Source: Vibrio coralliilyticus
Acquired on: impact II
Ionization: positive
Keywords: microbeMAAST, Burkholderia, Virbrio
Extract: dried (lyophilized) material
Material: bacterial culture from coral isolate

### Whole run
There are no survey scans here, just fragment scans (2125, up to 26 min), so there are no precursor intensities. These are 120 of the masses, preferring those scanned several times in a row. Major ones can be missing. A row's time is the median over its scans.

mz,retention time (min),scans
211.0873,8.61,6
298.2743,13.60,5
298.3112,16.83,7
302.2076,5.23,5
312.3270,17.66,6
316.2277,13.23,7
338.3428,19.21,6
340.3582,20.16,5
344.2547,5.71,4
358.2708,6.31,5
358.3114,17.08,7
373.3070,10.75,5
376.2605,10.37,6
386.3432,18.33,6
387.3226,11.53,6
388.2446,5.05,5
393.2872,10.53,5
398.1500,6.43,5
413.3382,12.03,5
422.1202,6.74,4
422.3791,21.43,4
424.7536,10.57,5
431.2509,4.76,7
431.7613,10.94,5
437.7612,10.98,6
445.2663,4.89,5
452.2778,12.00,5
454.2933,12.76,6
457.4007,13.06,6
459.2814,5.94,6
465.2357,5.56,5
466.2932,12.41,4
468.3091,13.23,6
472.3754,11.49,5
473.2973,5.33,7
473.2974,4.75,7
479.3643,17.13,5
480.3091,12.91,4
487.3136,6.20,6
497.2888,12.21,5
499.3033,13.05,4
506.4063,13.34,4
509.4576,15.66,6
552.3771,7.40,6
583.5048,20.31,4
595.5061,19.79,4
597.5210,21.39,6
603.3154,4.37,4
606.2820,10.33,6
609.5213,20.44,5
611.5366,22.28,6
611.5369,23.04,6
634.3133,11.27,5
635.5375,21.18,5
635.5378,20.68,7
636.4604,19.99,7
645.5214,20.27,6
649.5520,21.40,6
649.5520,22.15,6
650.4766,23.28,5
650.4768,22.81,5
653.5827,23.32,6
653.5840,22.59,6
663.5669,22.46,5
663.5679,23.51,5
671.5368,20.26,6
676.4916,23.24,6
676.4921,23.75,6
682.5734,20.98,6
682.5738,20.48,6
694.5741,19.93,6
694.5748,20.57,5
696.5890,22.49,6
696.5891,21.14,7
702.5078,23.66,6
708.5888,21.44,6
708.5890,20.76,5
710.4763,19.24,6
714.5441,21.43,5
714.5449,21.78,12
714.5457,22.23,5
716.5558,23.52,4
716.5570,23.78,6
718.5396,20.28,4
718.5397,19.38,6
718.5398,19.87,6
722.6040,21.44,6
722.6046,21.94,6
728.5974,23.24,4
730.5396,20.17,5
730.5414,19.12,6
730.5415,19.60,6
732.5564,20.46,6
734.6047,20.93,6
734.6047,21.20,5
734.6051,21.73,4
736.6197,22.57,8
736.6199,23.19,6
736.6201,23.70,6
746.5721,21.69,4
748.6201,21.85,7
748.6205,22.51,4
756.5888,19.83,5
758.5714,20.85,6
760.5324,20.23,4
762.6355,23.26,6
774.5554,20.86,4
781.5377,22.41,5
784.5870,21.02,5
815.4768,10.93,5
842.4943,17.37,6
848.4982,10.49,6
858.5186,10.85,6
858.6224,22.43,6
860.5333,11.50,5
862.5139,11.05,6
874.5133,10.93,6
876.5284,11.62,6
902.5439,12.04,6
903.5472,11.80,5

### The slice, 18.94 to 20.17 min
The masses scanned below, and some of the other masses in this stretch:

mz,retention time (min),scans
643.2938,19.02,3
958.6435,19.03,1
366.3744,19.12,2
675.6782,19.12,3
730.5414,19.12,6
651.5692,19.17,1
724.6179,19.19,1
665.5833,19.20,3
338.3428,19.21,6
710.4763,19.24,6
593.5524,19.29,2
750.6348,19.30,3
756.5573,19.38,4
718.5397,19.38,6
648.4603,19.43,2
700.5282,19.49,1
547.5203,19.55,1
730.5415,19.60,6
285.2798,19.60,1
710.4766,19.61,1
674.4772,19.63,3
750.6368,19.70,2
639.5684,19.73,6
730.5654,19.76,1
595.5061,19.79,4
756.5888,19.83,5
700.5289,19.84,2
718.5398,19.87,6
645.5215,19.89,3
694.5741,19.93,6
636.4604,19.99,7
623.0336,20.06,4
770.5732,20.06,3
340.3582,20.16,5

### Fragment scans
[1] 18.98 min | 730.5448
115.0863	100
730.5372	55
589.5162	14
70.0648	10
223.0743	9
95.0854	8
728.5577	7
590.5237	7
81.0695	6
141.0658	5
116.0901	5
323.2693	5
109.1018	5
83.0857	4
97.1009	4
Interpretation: Fragments with one fitting formula: 141.0658 C6H9N2O2+, 115.0863 C5H11N2O+, 95.0854 C7H11+, 81.0695 C6H9+, 70.0648 C4H8N+. No formula scored well. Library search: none.

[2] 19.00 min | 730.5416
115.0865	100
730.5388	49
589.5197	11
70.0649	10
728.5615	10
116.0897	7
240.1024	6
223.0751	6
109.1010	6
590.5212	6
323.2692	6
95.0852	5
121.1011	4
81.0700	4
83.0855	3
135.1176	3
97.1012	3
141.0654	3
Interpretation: Tentative composition C40H77NO8P+. Some main peaks are unassigned, so the spectrum may be mixed.

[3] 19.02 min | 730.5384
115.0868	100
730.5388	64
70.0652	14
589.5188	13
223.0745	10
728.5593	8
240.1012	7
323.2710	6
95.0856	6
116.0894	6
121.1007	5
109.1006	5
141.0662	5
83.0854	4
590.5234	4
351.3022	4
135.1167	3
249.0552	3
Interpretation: Precursor loses C2H8NO4P to 589.5188. Fragments with one fitting formula: 115.0868 C5H11N2O+, 95.0856 C7H11+, 70.0652 C4H8N+. Tentative formulas, best first: C42H72N3O7+, score 0.18. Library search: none.

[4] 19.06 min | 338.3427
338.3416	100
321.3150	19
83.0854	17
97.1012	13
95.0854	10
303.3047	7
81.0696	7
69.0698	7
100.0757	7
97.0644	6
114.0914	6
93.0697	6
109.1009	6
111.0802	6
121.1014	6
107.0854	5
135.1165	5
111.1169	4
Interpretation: Ion formula C22H44NO+; adduct and structure open. Likely class: Fatty Acyls. Possibly formed in the source.
Fragment ions: 69.0698: C5H9+; 81.0696: C6H9+; 83.0854: C6H11+; 93.0697: C7H9+; 95.0854: C7H11+; 97.0644: C6H9O+; 97.1012: C7H13+; 100.0757: C5H10NO+; 107.0854: C8H11+; 109.1009: C8H13+; 111.0802: C7H11O+; 111.1169: C8H15+; 114.0914: C6H12NO+; 121.1014: C9H13+; 135.1165: C10H15+; 303.3047: C22H39+ (H2O + NH3 lost); 321.3150: C22H41O+ (NH3 lost); 338.3416: C22H44NO+ precursor

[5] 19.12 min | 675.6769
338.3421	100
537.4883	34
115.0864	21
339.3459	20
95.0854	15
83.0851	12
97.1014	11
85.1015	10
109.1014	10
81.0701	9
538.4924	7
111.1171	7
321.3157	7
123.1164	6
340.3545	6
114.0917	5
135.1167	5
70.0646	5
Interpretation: Ion formula C44H87N2O2+; adduct and structure open. Likely class: Fatty Acyls.
Fragment ions: 70.0646: C4H8N+; 81.0701: C6H9+; 83.0851: C6H11+; 85.1015: C6H13+; 95.0854: C7H11+; 97.1014: C7H13+; 109.1014: C8H13+; 111.1171: C8H15+; 114.0917: C6H12NO+; 115.0864: C5H11N2O+; 123.1164: C9H15+; 135.1167: C10H15+; 321.3157: C22H41O+; 338.3421: C22H44NO+

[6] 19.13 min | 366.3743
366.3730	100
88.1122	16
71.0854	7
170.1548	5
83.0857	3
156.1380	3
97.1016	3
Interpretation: Ion C24H48NO+, likely [M+H]+ of C24H47NO; structure open. Likely class: Fatty Acyls.
Fragment ions: 71.0854: C5H11+; 83.0857: C6H11+; 88.1122: C5H14N+; 97.1016: C7H13+; 156.1380: C9H18NO+; 366.3730: C24H48NO+ precursor
Structure candidates for C24H47NO [M+H]+, most likely first: amylamine-C19:1, CCCCCCCCC=CCCCCCCCCC(=O)NCCCCC 0.28; other 0.72

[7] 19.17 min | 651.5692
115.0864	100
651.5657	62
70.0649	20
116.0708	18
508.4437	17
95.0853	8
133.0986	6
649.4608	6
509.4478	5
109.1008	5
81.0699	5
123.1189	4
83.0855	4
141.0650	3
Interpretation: Tentatively CCCCCCCCC=CCCCCCCCCCCCC(=O)OC(CCCCC)CCCCCC(=O)NC(CCCN)C(=O)O or a related isomer (C39H74N2O5, [M+H]+). Likely class: Carboxylic acids and derivatives.
Fragment ions: 70.0649: C4H8N+; 81.0699: C6H9+; 83.0855: C6H11+; 95.0853: C7H11+; 109.1008: C8H13+; 115.0864: C5H11N2O+; 116.0708: C5H10NO2+; 651.5657: C39H75N2O5+ precursor

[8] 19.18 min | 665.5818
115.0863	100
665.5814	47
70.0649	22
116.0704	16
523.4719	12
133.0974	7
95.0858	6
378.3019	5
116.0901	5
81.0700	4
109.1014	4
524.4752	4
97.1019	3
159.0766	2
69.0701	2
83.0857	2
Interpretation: Ion C40H77N2O5+, likely [M+H]+ of C40H76N2O5; structure open. Likely class: Carboxylic acids and derivatives.
Fragment ions: 70.0649: C4H8N+; 81.0700: C6H9+; 95.0858: C7H11+; 109.1014: C8H13+; 115.0863: C5H11N2O+; 116.0704: C5H10NO2+; 133.0974: C5H13N2O2+; 523.4719: C33H63O4+; 665.5814: C40H77N2O5+ precursor
Structure candidates for C40H76N2O5 [M+H]+, most likely first: CCCCCCCCC=CC(CCCCCCC(=O)NC(CCCN)C(=O)O)OC(=O)CCCCCCCCCCCCCCCC 0.16; CCCCCCCCCCCCCC(CC(=O)NC(CCCN)C(=O)O)OC(=O)CCCCCCCCCC1CC1CCCCCC 0.09; CCCCCCCCC=CCCCC(CCCCCCCC(=O)NC(CCCN)C(=O)O)OC(=O)CCCCCCCCCCCC 0.03; other 0.72

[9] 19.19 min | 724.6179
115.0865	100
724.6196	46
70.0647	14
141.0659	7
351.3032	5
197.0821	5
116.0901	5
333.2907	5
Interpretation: Fragments with one fitting formula: 141.0659 C6H9N2O2+, 115.0865 C5H11N2O+, 70.0647 C4H8N+. No formula scored well. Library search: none.

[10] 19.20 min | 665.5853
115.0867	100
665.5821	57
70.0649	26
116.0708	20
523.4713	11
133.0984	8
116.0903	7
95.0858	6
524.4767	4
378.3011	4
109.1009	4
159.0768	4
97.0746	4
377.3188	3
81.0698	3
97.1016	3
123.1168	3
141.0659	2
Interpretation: Tentatively CCCCCCCCCC=CCCCCCCCCCC(=O)OC(CCCCCC)CCCCCCC(=O)NC(CCCN)C(=O)O or a related isomer (C40H76N2O5, [M+H]+). Likely class: Carboxylic acids and derivatives.
Fragment ions: 70.0649: C4H8N+; 95.0858: C7H11+; 115.0867: C5H11N2O+; 116.0708: C5H10NO2+; 378.3011: C23H40NO3+; 523.4713: C33H63O4+; 665.5821: C40H77N2O5+ precursor

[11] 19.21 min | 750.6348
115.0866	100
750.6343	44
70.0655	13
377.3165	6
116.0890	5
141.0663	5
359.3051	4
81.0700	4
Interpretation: Fragments with one fitting formula: 115.0866 C5H11N2O+, 70.0655 C4H8N+. No formula scored well. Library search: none.

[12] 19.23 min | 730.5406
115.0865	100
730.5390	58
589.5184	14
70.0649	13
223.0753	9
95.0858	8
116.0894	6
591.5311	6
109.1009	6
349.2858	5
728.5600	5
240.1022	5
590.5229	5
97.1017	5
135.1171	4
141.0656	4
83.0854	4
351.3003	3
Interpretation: Precursor loses C2H8NO4P to 589.5184. Fragments with one fitting formula: 115.0865 C5H11N2O+, 109.1009 C8H13+, 95.0858 C7H11+, 70.0649 C4H8N+. No formula scored well. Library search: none.

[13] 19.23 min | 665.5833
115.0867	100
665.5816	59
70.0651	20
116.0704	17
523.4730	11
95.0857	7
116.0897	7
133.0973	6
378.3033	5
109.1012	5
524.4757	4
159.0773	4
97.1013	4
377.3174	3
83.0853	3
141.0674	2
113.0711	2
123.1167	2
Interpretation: Ion C40H77N2O5+, likely [M+H]+ of C40H76N2O5; structure open. Likely class: Carboxylic acids and derivatives.
Fragment ions: 70.0651: C4H8N+; 95.0857: C7H11+; 109.1012: C8H13+; 115.0867: C5H11N2O+; 116.0704: C5H10NO2+; 133.0973: C5H13N2O2+; 523.4730: C33H63O4+; 665.5816: C40H77N2O5+ precursor
Structure candidates for C40H76N2O5 [M+H]+, most likely first: CCCCCCCCC=CC(CCCCCCC(=O)NC(CCCN)C(=O)O)OC(=O)CCCCCCCCCCCCCCCC 0.16; CCCCCCCCCCCCCC(CC(=O)NC(CCCN)C(=O)O)OC(=O)CCCCCCCCCC1CC1CCCCCC 0.09; CCCCCCCCC=CCCCC(CCCCCCCC(=O)NC(CCCN)C(=O)O)OC(=O)CCCCCCCCCCCC 0.03; other 0.72

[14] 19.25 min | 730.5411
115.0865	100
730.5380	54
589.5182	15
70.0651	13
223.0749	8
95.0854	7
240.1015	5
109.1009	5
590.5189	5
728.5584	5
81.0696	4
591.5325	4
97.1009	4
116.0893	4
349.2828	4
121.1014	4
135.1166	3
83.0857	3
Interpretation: Fragments with one fitting formula: 115.0865 C5H11N2O+, 95.0854 C7H11+, 70.0651 C4H8N+. No formula scored well. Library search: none.

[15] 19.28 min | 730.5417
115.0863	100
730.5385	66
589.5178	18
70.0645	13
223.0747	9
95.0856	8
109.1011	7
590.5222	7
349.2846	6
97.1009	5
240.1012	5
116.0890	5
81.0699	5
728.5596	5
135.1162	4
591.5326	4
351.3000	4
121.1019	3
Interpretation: Fragments with one fitting formula: 115.0863 C5H11N2O+, 109.1011 C8H13+, 97.1009 C7H13+, 95.0856 C7H11+, 70.0645 C4H8N+. No formula scored well. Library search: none.

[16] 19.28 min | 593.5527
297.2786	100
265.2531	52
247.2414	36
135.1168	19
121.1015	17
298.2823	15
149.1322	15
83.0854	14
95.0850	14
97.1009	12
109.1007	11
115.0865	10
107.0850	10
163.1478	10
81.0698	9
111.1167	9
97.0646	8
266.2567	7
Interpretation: Ion formula C38H73O4+; adduct and structure open. Likely class: Fatty Acyls.
Fragment ions: 81.0698: C6H9+; 83.0854: C6H11+; 95.0850: C7H11+; 97.0646: C6H9O+; 97.1009: C7H13+; 107.0850: C8H11+; 109.1007: C8H13+; 111.1167: C8H15+; 121.1015: C9H13+; 135.1168: C10H15+; 149.1322: C11H17+; 163.1478: C12H19+; 247.2414: C18H31+; 265.2531: C18H33O+; 297.2786: C19H37O2+

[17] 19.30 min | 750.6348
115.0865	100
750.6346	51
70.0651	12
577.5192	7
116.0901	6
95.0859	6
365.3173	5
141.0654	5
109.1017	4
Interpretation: Fragments with one fitting formula: 115.0865 C5H11N2O+, 95.0859 C7H11+, 70.0651 C4H8N+. No formula scored well. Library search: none.

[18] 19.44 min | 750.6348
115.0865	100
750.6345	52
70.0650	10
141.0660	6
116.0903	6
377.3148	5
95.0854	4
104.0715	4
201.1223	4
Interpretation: Fragments with one fitting formula: 141.0660 C6H9N2O2+, 115.0865 C5H11N2O+, 70.0650 C4H8N+. No formula scored well. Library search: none.

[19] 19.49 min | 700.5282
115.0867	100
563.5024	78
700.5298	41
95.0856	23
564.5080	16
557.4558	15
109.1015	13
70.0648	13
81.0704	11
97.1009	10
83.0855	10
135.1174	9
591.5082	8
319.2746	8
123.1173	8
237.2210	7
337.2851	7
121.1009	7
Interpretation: Tentative composition C39H75NO7P+. Likely class: Glycerophospholipids.
Fragment ions: 70.0648: C4H8N+; 81.0704: C6H9+; 83.0855: C6H11+; 95.0856: C7H11+; 97.1009: C7H13+; 109.1015: C8H13+; 121.1009: C9H13+; 123.1173: C9H15+; 135.1174: C10H15+; 237.2210: C16H29O+; 337.2851: C18H42O3P+; 557.4558: C36H61O4+; 563.5024: C36H67O4+; 700.5298: C39H75NO7P+ precursor

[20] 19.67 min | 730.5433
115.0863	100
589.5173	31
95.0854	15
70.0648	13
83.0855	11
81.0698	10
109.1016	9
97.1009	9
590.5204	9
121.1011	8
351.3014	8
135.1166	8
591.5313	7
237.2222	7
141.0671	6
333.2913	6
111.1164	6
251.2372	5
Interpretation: Tentative composition C40H77NO8P+.

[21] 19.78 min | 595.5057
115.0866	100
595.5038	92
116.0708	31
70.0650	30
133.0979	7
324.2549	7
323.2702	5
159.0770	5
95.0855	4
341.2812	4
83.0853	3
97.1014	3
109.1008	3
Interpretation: Ion C35H67N2O5+, likely [M+H]+ of C35H66N2O5; structure open. Likely class: Carboxylic acids and derivatives.
Fragment ions: 70.0650: C4H8N+; 115.0866: C5H11N2O+; 116.0708: C5H10NO2+; 133.0979: C5H13N2O2+; 159.0770: C6H11N2O3+; 323.2702: C19H35N2O2+; 595.5038: C35H67N2O5+ precursor

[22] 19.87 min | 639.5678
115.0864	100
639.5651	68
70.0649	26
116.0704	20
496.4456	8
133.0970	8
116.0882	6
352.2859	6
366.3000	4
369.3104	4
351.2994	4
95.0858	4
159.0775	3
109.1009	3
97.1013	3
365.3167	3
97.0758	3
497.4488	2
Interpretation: Ion C38H75N2O5+, likely [M+H]+ of C38H74N2O5; structure open. Likely class: Carboxylic acids and derivatives.
Fragment ions: 70.0649: C4H8N+; 115.0864: C5H11N2O+; 116.0704: C5H10NO2+; 133.0970: C5H13N2O2+; 366.3000: C22H40NO3+; 369.3104: C21H41N2O3+; 639.5651: C38H75N2O5+ precursor
Structure candidates for C38H74N2O5 [M+H]+, most likely first: CCCCCCCCCCCCCCCCC(=O)OC(CCCCCCCCCCCCC)CC(=O)NC(CCCN)C(=O)O (in silico) 0.08; CCCCCCCCCCCCCCCCC(=O)OC(CCCCCCCC)CCCCCCC(=O)NC(CCCN)C(=O)O 0.03; CC(C)CCCCCCCCCCCCCC(=O)OC(CCCCCCCCCCC(C)C)CC(=O)NC(CCCN)C(=O)O (in silico) 0.03; other 0.86

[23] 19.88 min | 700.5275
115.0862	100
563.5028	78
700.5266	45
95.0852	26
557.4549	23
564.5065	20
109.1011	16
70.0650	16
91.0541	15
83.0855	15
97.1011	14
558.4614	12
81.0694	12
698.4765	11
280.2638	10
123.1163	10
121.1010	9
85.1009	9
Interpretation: Tentative composition C39H75NO7P+. Likely class: Glycerophospholipids.
Fragment ions: 70.0650: C4H8N+; 81.0694: C6H9+; 83.0855: C6H11+; 85.1009: C6H13+; 91.0541: C7H7+; 95.0852: C7H11+; 97.1011: C7H13+; 109.1011: C8H13+; 121.1010: C9H13+; 123.1163: C9H15+; 280.2638: C18H34NO+; 557.4549: C36H61O4+; 563.5028: C36H67O4+; 700.5266: C39H75NO7P+ precursor

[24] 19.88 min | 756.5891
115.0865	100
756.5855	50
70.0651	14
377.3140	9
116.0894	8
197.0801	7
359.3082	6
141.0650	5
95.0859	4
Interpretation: Fragments with one fitting formula: 115.0865 C5H11N2O+, 70.0651 C4H8N+. No formula scored well. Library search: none.

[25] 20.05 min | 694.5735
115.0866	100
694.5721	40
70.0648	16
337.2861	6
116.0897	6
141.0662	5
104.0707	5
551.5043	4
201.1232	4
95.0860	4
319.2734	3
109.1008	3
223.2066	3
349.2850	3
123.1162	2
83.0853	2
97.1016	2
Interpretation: Fragments with one fitting formula: 115.0866 C5H11N2O+, 70.0648 C4H8N+. Often a marker: 70.0648 (proline immonium); isomers are possible. Tentative formulas, best first: C40H76N3O6+, score 0.08. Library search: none.

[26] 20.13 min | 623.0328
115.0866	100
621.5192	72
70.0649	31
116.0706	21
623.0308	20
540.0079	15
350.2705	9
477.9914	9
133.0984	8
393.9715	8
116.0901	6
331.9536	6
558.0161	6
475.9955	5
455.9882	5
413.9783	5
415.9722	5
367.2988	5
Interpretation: Fragments with one fitting formula: 116.0706 C5H10NO2+, 115.0866 C5H11N2O+, 70.0649 C4H8N+. Often a marker: 70.0649 (proline immonium); isomers are possible. No formula scored well. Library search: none.

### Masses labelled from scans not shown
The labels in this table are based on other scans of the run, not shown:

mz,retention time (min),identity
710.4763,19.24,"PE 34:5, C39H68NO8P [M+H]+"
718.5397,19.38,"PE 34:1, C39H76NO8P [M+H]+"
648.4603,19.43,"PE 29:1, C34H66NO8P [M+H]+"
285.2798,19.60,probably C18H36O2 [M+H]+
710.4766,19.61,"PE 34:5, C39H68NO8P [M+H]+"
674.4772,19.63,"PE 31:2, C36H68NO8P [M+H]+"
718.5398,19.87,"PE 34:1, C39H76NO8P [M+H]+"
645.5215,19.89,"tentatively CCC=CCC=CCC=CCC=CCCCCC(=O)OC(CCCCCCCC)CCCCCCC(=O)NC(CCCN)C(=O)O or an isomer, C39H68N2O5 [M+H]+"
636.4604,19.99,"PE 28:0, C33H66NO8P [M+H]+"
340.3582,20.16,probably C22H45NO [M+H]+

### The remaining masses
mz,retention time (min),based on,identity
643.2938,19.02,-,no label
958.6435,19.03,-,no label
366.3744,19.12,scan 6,probably C24H47NO [M+H]+
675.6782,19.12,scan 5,C44H87N2O2+
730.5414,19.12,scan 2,tentatively C40H77NO8P+ (the spectrum may be mixed)
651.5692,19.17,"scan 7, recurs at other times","tentatively CCCCCCCCC=CCCCCCCCCCCCC(=O)OC(CCCCC)CCCCCC(=O)NC(CCCN)C(=O)O or an isomer, C39H74N2O5 [M+H]+ (perhaps background, or a peak's tail)"
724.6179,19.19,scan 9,no label
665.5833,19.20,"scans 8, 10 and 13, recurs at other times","tentatively CCCCCCCCCC=CCCCCCCCCCC(=O)OC(CCCCCC)CCCCCCC(=O)NC(CCCN)C(=O)O or an isomer, C40H76N2O5 [M+H]+ (perhaps background, or a peak's tail)"
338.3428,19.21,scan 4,C22H44NO+
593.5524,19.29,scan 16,C38H73O4+
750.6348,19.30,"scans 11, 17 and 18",no label
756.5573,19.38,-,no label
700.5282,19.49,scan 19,tentatively C39H75NO7P+
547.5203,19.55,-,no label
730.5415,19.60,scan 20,tentatively C40H77NO8P+
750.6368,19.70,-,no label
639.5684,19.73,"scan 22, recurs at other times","probably C38H74N2O5 [M+H]+ (perhaps background, or a peak's tail)"
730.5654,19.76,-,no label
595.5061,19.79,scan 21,probably C35H66N2O5 [M+H]+
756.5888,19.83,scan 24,no label
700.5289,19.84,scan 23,tentatively C39H75NO7P+
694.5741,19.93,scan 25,no label
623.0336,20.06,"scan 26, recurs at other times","no label (perhaps background, or a peak's tail)"
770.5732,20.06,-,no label